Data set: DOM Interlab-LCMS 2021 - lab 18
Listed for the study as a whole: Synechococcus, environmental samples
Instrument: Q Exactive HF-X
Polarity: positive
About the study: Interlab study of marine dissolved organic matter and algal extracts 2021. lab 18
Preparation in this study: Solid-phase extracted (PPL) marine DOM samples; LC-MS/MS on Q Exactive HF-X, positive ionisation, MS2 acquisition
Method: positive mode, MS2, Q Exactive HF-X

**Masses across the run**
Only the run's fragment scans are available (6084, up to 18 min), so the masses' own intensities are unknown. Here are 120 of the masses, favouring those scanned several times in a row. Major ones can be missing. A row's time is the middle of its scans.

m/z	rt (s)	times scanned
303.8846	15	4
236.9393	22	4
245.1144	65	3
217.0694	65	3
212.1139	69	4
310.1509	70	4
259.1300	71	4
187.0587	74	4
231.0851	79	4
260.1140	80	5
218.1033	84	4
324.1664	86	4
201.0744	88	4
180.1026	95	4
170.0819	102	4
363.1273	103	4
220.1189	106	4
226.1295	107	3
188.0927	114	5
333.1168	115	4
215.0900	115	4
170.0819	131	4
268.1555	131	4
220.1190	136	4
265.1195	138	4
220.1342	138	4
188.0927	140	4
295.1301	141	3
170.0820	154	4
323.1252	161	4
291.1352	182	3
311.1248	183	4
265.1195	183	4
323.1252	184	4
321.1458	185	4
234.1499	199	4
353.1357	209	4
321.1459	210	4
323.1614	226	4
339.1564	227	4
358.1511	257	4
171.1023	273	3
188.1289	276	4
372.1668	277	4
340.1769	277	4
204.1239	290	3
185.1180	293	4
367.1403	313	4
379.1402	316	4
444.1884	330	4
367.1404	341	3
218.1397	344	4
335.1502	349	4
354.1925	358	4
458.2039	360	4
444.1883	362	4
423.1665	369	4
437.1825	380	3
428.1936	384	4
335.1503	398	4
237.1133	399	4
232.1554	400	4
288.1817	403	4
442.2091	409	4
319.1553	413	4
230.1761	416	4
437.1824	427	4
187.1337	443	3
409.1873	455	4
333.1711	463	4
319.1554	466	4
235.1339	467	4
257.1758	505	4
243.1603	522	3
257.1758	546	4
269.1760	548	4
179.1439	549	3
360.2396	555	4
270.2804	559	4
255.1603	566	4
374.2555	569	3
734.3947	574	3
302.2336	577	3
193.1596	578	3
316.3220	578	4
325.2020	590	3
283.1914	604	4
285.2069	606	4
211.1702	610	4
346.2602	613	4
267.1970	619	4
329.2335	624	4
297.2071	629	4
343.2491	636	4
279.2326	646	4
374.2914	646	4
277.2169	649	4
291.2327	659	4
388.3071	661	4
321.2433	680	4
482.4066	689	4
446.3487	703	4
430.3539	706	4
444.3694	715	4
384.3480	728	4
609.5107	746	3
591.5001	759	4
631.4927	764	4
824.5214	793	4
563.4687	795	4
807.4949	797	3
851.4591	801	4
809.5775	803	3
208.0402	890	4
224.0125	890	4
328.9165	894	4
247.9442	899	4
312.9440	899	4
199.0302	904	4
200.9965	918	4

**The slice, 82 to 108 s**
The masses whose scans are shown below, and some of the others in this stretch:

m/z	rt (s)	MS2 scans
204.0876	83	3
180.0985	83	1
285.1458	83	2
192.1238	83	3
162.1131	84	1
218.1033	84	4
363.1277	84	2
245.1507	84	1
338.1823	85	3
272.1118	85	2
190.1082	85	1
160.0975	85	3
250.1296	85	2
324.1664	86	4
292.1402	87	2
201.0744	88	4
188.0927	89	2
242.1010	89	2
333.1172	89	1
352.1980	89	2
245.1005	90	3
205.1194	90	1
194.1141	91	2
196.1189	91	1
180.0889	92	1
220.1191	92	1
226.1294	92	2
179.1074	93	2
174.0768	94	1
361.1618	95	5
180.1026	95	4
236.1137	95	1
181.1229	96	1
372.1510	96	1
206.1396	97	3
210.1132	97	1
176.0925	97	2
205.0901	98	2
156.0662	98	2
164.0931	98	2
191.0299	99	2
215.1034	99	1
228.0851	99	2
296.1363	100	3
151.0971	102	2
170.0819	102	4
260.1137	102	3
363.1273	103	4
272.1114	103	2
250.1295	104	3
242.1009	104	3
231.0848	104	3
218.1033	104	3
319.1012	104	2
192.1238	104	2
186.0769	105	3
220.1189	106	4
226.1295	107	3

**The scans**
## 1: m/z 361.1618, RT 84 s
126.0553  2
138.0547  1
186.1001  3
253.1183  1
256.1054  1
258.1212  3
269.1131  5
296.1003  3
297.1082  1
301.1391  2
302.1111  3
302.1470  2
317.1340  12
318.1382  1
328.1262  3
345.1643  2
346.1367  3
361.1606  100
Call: C15H25N2O8+; most likely C15H24N2O8 as [M+H]+. No structure assigned. Estimated probability 0.98.
Fragment ions:
  361.1606 precursor
  346.1367 C14H22N2O8+•
  328.1262 C14H20N2O7+•
  317.1340 C13H21N2O7+ (loss of C2H4O)
  302.1470 C13H22N2O6+•
  302.1111 C12H18N2O7+•
  301.1391 C13H21N2O6+ (loss of C2H4O2)
  297.1082 C13H17N2O6+
  296.1003 C13H16N2O6+•
  269.1131 C12H17N2O5+ (loss of C3H8O3)
  258.1212 C11H18N2O5+•
  256.1054 C11H16N2O5+•
  253.1183 C12H17N2O4+ (loss of C3H8O4)
  138.0547 C7H8NO2+
  126.0553 C6H8NO2+

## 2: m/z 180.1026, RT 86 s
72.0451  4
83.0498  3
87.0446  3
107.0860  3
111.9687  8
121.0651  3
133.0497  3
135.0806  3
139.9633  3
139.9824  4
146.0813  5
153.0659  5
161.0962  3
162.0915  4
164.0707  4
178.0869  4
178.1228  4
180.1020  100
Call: C10H14NO2+; most likely C10H13NO2 as [M+H]+. No structure assigned. Estimated probability 0.77.
Fragment ions:
  180.1020 precursor
  164.0707 C9H10NO2+ (loss of CH4)
  162.0915 C10H12NO+ (loss of H2O)
  135.0806 C9H11O+ (loss of CH3NO)
  121.0651 C8H9O+ (loss of C2H5NO)
  107.0860 C8H11+ (loss of C2H3NO2)
  87.0446 C4H7O2+ (loss of C6H7N)
  83.0498 C5H7O+ (loss of C5H7NO)
  72.0451 C3H6NO+ (loss of C7H8O)

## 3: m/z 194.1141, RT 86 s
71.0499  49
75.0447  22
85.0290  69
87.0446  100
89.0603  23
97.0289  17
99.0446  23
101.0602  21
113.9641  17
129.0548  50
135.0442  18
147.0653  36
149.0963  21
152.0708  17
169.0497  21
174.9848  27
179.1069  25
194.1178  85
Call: Tentative formulas, best first: C6H16N3O4+, score 0.80. The first would be C6H15N3O4 as [M+H]+. Under C6H16N3O4+: fragments: 101.0602 C5H9O2+, 99.0446 C5H7O2+, 97.0289 C5H5O2+, 89.0603 C4H9O2+, 87.0446 C4H7O2+, 85.0290 C4H5O2+, 75.0447 C3H7O2+, 71.0499 C4H7O+.

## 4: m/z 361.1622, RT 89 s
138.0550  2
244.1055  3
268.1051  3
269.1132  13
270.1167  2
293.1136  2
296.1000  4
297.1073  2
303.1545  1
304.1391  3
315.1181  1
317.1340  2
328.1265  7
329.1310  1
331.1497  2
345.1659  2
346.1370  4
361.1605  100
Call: C15H25N2O8+; most likely C15H24N2O8 as [M+H]+. No structure assigned. Estimated probability 0.95. Likely class: Carboxylic acids and derivatives.
Fragment ions:
  361.1605 precursor
  346.1370 C14H22N2O8+•
  331.1497 C14H23N2O7+ (loss of CH2O)
  328.1265 C14H20N2O7+•
  317.1340 C13H21N2O7+ (loss of C2H4O)
  315.1181 C13H19N2O7+ (loss of C2H6O)
  304.1391 C13H22NO7+ (loss of C2H3NO)
  303.1545 C13H23N2O6+ (loss of C2H2O2)
  296.1000 C13H16N2O6+•
  293.1136 C14H17N2O5+
  269.1132 C12H17N2O5+ (loss of C3H8O3)
  268.1051 C12H16N2O5+•
  244.1055 C10H16N2O5+•
  138.0550 C7H8NO2+

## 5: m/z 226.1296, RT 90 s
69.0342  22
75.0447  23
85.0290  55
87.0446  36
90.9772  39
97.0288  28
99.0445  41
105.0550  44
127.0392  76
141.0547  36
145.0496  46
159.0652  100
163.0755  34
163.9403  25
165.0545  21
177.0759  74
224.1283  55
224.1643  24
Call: C8H20NO6+; most likely C8H16O6 as [M+NH4]+. No structure assigned. Estimated probability 0.98.
Fragment ions:
  177.0759 C7H13O5+
  159.0652 C7H11O4+
  145.0496 C6H9O4+
  141.0547 C7H9O3+
  127.0392 C6H7O3+
  105.0550 C4H9O3+ (loss of C4H11NO3)
  99.0445 C5H7O2+
  97.0288 C5H5O2+
  87.0446 C4H7O2+
  85.0290 C4H5O2+
  75.0447 C3H7O2+ (loss of C5H13NO4)
  69.0342 C4H5O+

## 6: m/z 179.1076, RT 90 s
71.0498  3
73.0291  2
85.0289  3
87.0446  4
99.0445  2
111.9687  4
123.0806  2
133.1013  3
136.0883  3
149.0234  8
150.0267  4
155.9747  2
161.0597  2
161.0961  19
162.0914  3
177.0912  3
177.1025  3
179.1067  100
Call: Composition C11H15O2+; not identified further. Estimated probability 0.99.
Candidates for C11H14O2 [M+H]+, with the chance of each:
  CC12CCC(=O)C=C1CCCC2=O: 19%
  4,7a-dimethyl-2,3,6,7-tetrahydroindene-1,5-dione, CC1=C2CCC(=O)C2(C)CCC1=O: 8%
  1,3a-dimethyl-3,5,6,7-tetrahydroindene-2,4-dione, CC1=C2CCCC(=O)C2(C)CC1=O: 8%
  other: 65%
Fragment ions:
  179.1067 precursor
  161.0961 C11H13O+ (loss of H2O)
  136.0883 C9H12O+•
  133.1013 C10H13+ (loss of CH2O2)
  123.0806 C8H11O+ (loss of C3H4O)
  99.0445 C5H7O2+ (loss of C6H8)
  87.0446 C4H7O2+ (loss of C7H8)
  85.0289 C4H5O2+ (loss of C7H10)
  73.0291 C3H5O2+ (loss of C8H10)
  71.0498 C4H7O+ (loss of C7H8O)

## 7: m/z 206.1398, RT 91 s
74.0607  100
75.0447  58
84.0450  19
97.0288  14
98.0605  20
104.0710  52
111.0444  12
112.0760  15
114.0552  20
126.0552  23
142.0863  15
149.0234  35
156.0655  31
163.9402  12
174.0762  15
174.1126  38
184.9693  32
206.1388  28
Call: C9H20NO4+; most likely C9H19NO4 as [M+H]+. No structure assigned. Estimated probability 0.85.
Fragment ions:
  206.1388 precursor
  174.1126 C8H16NO3+ (loss of CH4O)
  142.0863 C7H12NO2+
  126.0552 C6H8NO2+
  112.0760 C6H10NO+
  111.0444 C6H7O2+
  104.0710 C4H10NO2+ (loss of C5H10O2)
  98.0605 C5H8NO+
  97.0288 C5H5O2+
  84.0450 C4H6NO+
  75.0447 C3H7O2+ (loss of C6H13NO2)
  74.0607 C3H8NO+ (loss of C6H12O3)

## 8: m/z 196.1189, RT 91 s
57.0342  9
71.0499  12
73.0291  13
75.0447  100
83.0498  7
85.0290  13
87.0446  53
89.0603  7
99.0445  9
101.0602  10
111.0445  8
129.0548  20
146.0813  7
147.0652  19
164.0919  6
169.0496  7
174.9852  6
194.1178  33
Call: C7H18NO5+; most likely C7H14O5 as [M+NH4]+. No structure assigned. Estimated probability 0.98.
Fragment ions:
  164.0919 C6H14NO4+ (loss of CH4O)
  147.0652 C6H11O4+
  129.0548 C6H9O3+
  111.0445 C6H7O2+
  101.0602 C5H9O2+
  99.0445 C5H7O2+
  89.0603 C4H9O2+ (loss of C3H9NO3)
  87.0446 C4H7O2+
  85.0290 C4H5O2+
  83.0498 C5H7O+
  75.0447 C3H7O2+ (loss of C4H11NO3)
  73.0291 C3H5O2+
  71.0499 C4H7O+
  57.0342 C3H5O+

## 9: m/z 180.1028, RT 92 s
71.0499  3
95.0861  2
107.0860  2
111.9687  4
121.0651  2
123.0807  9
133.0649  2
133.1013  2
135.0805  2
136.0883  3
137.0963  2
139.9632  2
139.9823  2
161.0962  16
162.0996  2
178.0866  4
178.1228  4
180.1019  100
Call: C10H14NO2+; most likely C10H13NO2 as [M+H]+. No structure assigned.

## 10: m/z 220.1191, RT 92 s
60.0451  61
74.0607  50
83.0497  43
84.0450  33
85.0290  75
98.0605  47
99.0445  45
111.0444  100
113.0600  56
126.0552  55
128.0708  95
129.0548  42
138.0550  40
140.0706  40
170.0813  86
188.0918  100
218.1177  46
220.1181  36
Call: C9H18NO5+; most likely C9H17NO5 as [M+H]+. No structure assigned. Estimated probability 0.95.
Fragment ions:
  220.1181 precursor
  188.0918 C8H14NO4+ (loss of CH4O)
  170.0813 C8H12NO3+
  140.0706 C7H10NO2+
  138.0550 C7H8NO2+
  129.0548 C6H9O3+ (loss of C3H9NO2)
  128.0708 C6H10NO2+ (loss of C3H8O3)
  126.0552 C6H8NO2+
  113.0600 C6H9O2+ (loss of C3H9NO3)
  111.0444 C6H7O2+
  99.0445 C5H7O2+ (loss of C4H11NO3)
  98.0605 C5H8NO+ (loss of C4H10O4)
  85.0290 C4H5O2+ (loss of C5H13NO3)
  84.0450 C4H6NO+ (loss of C5H12O4)
  83.0497 C5H7O+ (loss of C4H11NO4)
  74.0607 C3H8NO+ (loss of C6H10O4)
  60.0451 C2H6NO+ (loss of C7H12O4)

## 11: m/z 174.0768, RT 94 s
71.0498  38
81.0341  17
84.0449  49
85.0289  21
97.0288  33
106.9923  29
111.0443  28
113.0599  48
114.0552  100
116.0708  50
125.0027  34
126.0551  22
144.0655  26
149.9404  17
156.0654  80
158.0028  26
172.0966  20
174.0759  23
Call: Composition C7H12NO4+; not identified further. Estimated probability 0.96.
Fragment ions:
  174.0759 precursor
  156.0654 C7H10NO3+ (loss of H2O)
  144.0655 C6H10NO3+ (loss of CH2O)
  126.0551 C6H8NO2+ (loss of CH4O2)
  116.0708 C5H10NO2+ (loss of C2H2O2)
  114.0552 C5H8NO2+ (loss of C2H4O2)
  113.0599 C6H9O2+ (loss of CH3NO2)
  111.0443 C6H7O2+ (loss of CH5NO2)
  97.0288 C5H5O2+ (loss of C2H7NO2)
  85.0289 C4H5O2+ (loss of C3H7NO2)
  84.0449 C4H6NO+ (loss of C3H6O3)
  81.0341 C5H5O+ (loss of C2H7NO3)
  71.0498 C4H7O+ (loss of C3H5NO3)

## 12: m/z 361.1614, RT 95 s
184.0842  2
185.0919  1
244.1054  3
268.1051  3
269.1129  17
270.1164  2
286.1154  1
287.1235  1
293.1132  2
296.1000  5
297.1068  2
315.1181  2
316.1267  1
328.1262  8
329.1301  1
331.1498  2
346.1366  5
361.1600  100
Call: C15H25N2O8+; most likely C15H24N2O8 as [M+H]+. No structure assigned. Estimated probability 0.97. Likely class: Carboxylic acids and derivatives.
Fragment ions:
  361.1600 precursor
  346.1366 C14H22N2O8+•
  331.1498 C14H23N2O7+ (loss of CH2O)
  328.1262 C14H20N2O7+•
  315.1181 C13H19N2O7+ (loss of C2H6O)
  296.1000 C13H16N2O6+•
  293.1132 C14H17N2O5+
  287.1235 C12H19N2O6+ (loss of C3H6O2)
  269.1129 C12H17N2O5+ (loss of C3H8O3)
  268.1051 C9H18NO8+ (loss of C6H7N)
  244.1054 C10H16N2O5+•
  185.0919 C8H13N2O3+ (loss of C7H12O5)

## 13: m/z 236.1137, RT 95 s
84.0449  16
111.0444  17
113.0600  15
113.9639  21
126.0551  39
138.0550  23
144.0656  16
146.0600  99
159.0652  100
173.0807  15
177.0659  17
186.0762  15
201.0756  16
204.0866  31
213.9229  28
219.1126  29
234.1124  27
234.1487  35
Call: Ion formula probably C9H18NO6+. Estimated probability 0.81.
Fragment ions:
  204.0866 C8H14NO5+ (loss of CH4O)
  201.0756 C9H13O5+ (loss of H2O + NH3)
  186.0762 C8H12NO4+
  173.0807 C8H13O4+ (loss of CH5NO2)
  159.0652 C7H11O4+ (loss of C2H7NO2)
  146.0600 C9H8NO+
  144.0656 C6H10NO3+ (loss of C3H8O3)
  138.0550 C7H8NO2+
  126.0551 C6H8NO2+
  113.0600 C6H9O2+ (loss of C3H9NO4)
  111.0444 C6H7O2+
  84.0449 C4H6NO+ (loss of C5H12O5)

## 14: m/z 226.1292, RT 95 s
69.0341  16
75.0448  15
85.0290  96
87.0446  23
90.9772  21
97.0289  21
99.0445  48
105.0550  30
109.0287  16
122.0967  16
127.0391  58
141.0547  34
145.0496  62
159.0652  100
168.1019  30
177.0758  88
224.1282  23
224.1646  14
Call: C8H20NO6+; most likely C8H16O6 as [M+NH4]+. No structure assigned. Estimated probability 0.99. Likely class: Organooxygen compounds.
Fragment ions:
  177.0758 C7H13O5+
  159.0652 C7H11O4+
  145.0496 C6H9O4+
  141.0547 C7H9O3+
  127.0391 C6H7O3+
  109.0287 C6H5O2+
  105.0550 C4H9O3+ (loss of C4H11NO3)
  99.0445 C5H7O2+
  97.0289 C5H5O2+
  87.0446 C4H7O2+
  85.0290 C4H5O2+
  75.0448 C3H7O2+ (loss of C5H13NO4)
  69.0341 C4H5O+

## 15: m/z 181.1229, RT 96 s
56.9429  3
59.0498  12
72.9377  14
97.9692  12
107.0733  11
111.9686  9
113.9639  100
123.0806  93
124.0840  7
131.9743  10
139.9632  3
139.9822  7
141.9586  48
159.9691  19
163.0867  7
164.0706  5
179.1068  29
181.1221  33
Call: Ion formula probably C11H17O2+. This spectrum alone may not be enough to confirm it.

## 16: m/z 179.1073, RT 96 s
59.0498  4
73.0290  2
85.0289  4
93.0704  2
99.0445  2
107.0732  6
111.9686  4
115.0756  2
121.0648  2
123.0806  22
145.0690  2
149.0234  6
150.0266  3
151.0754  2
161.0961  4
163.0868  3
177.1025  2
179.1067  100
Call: C11H15O2+; most likely C11H14O2 as [M+H]+. No structure assigned. Estimated probability 0.78.
Fragment ions:
  179.1067 precursor
  161.0961 C11H13O+ (loss of H2O)
  151.0754 C9H11O2+ (loss of C2H4)
  123.0806 C8H11O+ (loss of C3H4O)
  121.0648 C8H9O+ (loss of C3H6O)
  115.0756 C6H11O2+ (loss of C5H4)
  99.0445 C5H7O2+ (loss of C6H8)
  93.0704 C7H9+ (loss of C4H6O2)
  85.0289 C4H5O2+ (loss of C7H10)
  73.0290 C3H5O2+ (loss of C8H10)
  59.0498 C3H7O+ (loss of C8H8O)

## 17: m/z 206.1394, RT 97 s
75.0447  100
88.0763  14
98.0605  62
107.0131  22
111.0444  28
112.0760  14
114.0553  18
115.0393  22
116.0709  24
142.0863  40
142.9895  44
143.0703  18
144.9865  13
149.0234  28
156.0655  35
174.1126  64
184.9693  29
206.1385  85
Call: C9H20NO4+; most likely C9H19NO4 as [M+H]+. No structure assigned. Estimated probability 0.82.
Fragment ions:
  206.1385 precursor
  174.1126 C8H16NO3+ (loss of CH4O)
  143.0703 C7H11O3+
  142.0863 C7H12NO2+
  116.0709 C5H10NO2+ (loss of C4H10O2)
  112.0760 C6H10NO+
  111.0444 C6H7O2+
  98.0605 C5H8NO+
  88.0763 C4H10NO+ (loss of C5H10O3)
  75.0447 C3H7O2+ (loss of C6H13NO2)

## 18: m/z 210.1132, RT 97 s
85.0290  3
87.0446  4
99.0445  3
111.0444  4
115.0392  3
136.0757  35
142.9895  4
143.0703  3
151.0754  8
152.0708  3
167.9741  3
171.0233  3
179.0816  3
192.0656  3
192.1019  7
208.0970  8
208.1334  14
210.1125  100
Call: Composition C11H16NO3+; not identified further. Estimated probability 1.00.
Fragment ions:
  210.1125 precursor
  192.1019 C11H14NO2+ (loss of H2O)
  152.0708 C8H10NO2+ (loss of C3H6O)
  151.0754 C9H11O2+ (loss of C2H5NO)
  143.0703 C7H11O3+ (loss of C4H5N)
  136.0757 C8H10NO+ (loss of C3H6O2)
  115.0392 C5H7O3+ (loss of C6H9N)
  111.0444 C6H7O2+ (loss of C5H9NO)
  99.0445 C5H7O2+ (loss of C6H9NO)
  87.0446 C4H7O2+ (loss of C7H9NO)
  85.0290 C4H5O2+ (loss of C7H11NO)

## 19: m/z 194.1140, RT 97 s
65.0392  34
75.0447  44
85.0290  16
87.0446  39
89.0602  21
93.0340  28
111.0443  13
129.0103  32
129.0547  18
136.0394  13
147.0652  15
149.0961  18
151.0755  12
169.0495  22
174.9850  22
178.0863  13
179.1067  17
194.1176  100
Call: Low-mass fragments fit 89.0602 C4H9O2+, 87.0446 C4H7O2+, 85.0290 C4H5O2+, 75.0447 C3H7O2+.

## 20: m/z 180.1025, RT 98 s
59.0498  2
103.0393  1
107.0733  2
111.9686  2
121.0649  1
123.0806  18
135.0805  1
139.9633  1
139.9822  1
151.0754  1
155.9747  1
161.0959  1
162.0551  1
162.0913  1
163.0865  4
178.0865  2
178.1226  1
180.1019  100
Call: Composition C10H14NO2+; not identified further. Estimated probability 1.00.
Fragment ions:
  180.1019 precursor
  135.0805 C9H11O+ (loss of CH3NO)
  123.0806 C8H11O+ (loss of C2H3NO)
  121.0649 C8H9O+ (loss of C2H5NO)
  59.0498 C3H7O+ (loss of C7H7NO)

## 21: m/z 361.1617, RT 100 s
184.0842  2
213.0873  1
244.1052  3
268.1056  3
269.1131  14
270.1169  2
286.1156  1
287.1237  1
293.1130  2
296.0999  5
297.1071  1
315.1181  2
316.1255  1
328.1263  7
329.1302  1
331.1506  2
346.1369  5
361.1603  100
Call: C15H25N2O8+; most likely C15H24N2O8 as [M+H]+. No structure assigned. Estimated probability 0.97.
Fragment ions:
  361.1603 precursor
  346.1369 C14H22N2O8+•
  331.1506 C14H23N2O7+ (loss of CH2O)
  328.1263 C14H20N2O7+•
  315.1181 C13H19N2O7+ (loss of C2H6O)
  296.0999 C13H16N2O6+•
  293.1130 C14H17N2O5+
  287.1237 C12H19N2O6+ (loss of C3H6O2)
  269.1131 C12H17N2O5+ (loss of C3H8O3)
  268.1056 C12H16N2O5+•
  244.1052 C10H16N2O5+•
  213.0873 C9H13N2O4+ (loss of C6H12O4)
  184.0842 C8H12N2O3+•

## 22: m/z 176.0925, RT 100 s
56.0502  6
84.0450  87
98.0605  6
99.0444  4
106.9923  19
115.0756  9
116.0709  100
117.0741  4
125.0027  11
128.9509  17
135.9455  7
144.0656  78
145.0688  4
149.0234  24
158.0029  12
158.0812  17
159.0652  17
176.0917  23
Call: Tentatively dimethyl 2-aminopentanedioate, COC(=O)CCC(N)C(=O)OC (C7H13NO4, [M+H]+). Estimated probability 0.54. Likely class: Carboxylic acids and derivatives.
Candidates for C7H13NO4 [M+H]+, with the chance of each:
  dimethyl 2-aminopentanedioate, COC(=O)CCC(N)C(=O)OC: 54%
  other: 46%
Fragment ions:
  176.0917 precursor
  159.0652 C7H11O4+ (loss of NH3)
  158.0812 C7H12NO3+ (loss of H2O)
  144.0656 C6H10NO3+ (loss of CH4O)
  116.0709 C5H10NO2+ (loss of C2H4O2)
  115.0756 C6H11O2+ (loss of CH3NO2)
  98.0605 C5H8NO+ (loss of C2H6O3)
  84.0450 C4H6NO+ (loss of C3H8O3)
  56.0502 C3H6N+ (loss of C4H8O4)

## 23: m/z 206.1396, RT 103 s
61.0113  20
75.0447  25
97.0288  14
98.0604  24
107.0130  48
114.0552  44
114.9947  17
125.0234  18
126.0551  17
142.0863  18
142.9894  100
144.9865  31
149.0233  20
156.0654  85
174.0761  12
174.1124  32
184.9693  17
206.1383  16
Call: C9H20NO4+; most likely C9H19NO4 as [M+H]+. No structure assigned. Much of the strong signal is not assigned to this ion.

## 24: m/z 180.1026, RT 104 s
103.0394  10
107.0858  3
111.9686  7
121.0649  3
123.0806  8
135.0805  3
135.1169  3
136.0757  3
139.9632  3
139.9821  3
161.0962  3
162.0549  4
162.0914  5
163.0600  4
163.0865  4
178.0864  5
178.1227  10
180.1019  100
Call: C10H14NO2+; most likely C10H13NO2 as [M+H]+. No structure assigned.

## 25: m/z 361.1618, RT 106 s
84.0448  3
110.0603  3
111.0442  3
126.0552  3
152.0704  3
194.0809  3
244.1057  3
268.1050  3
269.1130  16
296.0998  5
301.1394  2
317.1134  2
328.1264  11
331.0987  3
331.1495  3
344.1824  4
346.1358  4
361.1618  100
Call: C15H25N2O8+; most likely C15H24N2O8 as [M+H]+. No structure assigned. Estimated probability 0.80.
Fragment ions:
  361.1618 precursor
  331.1495 C14H23N2O7+ (loss of CH2O)
  328.1264 C14H20N2O7+•
  301.1394 C13H21N2O6+ (loss of C2H4O2)
  296.0998 C13H16N2O6+•
  269.1130 C12H17N2O5+ (loss of C3H8O3)
  268.1050 C9H18NO8+ (loss of C6H7N)
  244.1057 C10H16N2O5+•
  194.0809 C10H12NO3+ (loss of C5H13NO5)
  152.0704 C8H10NO2+
  126.0552 C6H8NO2+
  111.0442 C6H7O2+
  110.0603 C6H8NO+
  84.0448 C4H6NO+

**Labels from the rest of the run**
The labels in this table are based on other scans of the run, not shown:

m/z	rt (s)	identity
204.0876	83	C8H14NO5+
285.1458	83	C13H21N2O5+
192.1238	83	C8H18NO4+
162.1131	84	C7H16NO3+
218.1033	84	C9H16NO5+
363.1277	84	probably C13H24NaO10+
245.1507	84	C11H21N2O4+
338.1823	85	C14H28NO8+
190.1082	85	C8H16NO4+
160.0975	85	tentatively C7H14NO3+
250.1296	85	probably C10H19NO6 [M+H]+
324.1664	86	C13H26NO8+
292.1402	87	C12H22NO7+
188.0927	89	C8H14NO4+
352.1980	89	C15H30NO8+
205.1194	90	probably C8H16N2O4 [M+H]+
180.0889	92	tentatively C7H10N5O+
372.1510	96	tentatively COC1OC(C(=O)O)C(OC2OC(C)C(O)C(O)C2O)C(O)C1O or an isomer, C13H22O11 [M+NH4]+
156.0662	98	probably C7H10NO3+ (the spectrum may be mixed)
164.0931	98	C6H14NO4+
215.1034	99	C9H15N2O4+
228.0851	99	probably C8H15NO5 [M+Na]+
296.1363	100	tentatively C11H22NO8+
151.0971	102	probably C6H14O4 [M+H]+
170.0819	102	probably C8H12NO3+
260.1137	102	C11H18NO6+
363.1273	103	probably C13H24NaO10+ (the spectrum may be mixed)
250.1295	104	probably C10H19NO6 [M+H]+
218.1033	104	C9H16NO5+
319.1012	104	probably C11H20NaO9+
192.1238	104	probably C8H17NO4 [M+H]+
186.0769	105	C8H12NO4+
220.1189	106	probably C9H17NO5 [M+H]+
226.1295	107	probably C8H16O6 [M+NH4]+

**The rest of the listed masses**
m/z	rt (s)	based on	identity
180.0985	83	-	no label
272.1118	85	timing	probably [M+Na]+ of the molecule that gives 250.1296 (C10H19NO6)
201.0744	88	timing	probably [M+Na]+ of the molecule that gives 196.1189 (C7H14O5)
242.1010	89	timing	probably [M+Na]+ of the molecule that gives 220.1191 (C9H17NO5)
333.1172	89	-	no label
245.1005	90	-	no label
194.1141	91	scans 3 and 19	no label
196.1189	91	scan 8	probably C7H14O5 [M+NH4]+
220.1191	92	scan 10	probably C9H17NO5 [M+H]+
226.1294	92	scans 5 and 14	probably C8H16O6 [M+NH4]+
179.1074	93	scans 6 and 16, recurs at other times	probably C11H14O2 [M+H]+ (perhaps background, or a peak's tail)
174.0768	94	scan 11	C7H12NO4+
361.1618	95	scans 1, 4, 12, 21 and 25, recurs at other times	probably C15H24N2O8 [M+H]+ (perhaps background, or a peak's tail)
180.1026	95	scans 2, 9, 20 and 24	probably C10H13NO2 [M+H]+
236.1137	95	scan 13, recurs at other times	tentatively C9H18NO6+ (perhaps background, or a peak's tail)
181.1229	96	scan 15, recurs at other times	tentatively C11H17O2+ (perhaps background, or a peak's tail)
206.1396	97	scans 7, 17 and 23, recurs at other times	probably C9H19NO4 [M+H]+ (perhaps background, or a peak's tail)
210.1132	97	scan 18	C11H16NO3+
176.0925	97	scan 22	tentatively dimethyl 2-aminopentanedioate, C7H13NO4 [M+H]+
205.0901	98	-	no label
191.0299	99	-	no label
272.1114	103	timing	probably [M+Na]+ of the molecule that gives 250.1295 (C10H19NO6)
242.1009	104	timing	probably [M+Na]+ of the molecule that gives 220.1189 (C9H17NO5)
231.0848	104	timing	probably [M+Na]+ of the molecule that gives 226.1295 (C8H16O6)

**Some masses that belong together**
- At 85 s, 2 masses probably come from one molecule, C10H19NO6: 250.1296 [M+H]+ and 272.1118 [M+Na]+.
- At 91 s, 2 masses probably come from one molecule, C7H14O5: 196.1189 [M+NH4]+ and 201.0744 [M+Na]+.
- At 92 s, 2 masses probably come from one molecule, C9H17NO5: 220.1191 [M+H]+ and 242.1010 [M+Na]+.
- At 104 s, 2 masses probably come from one molecule, C10H19NO6: 250.1295 [M+H]+ and 272.1114 [M+Na]+.
- At 106 s, 2 masses probably come from one molecule, C9H17NO5: 220.1189 [M+H]+ and 242.1009 [M+Na]+.
- At 107 s, 2 masses probably come from one molecule, C8H16O6: 226.1295 [M+NH4]+ and 231.0848 [M+Na]+.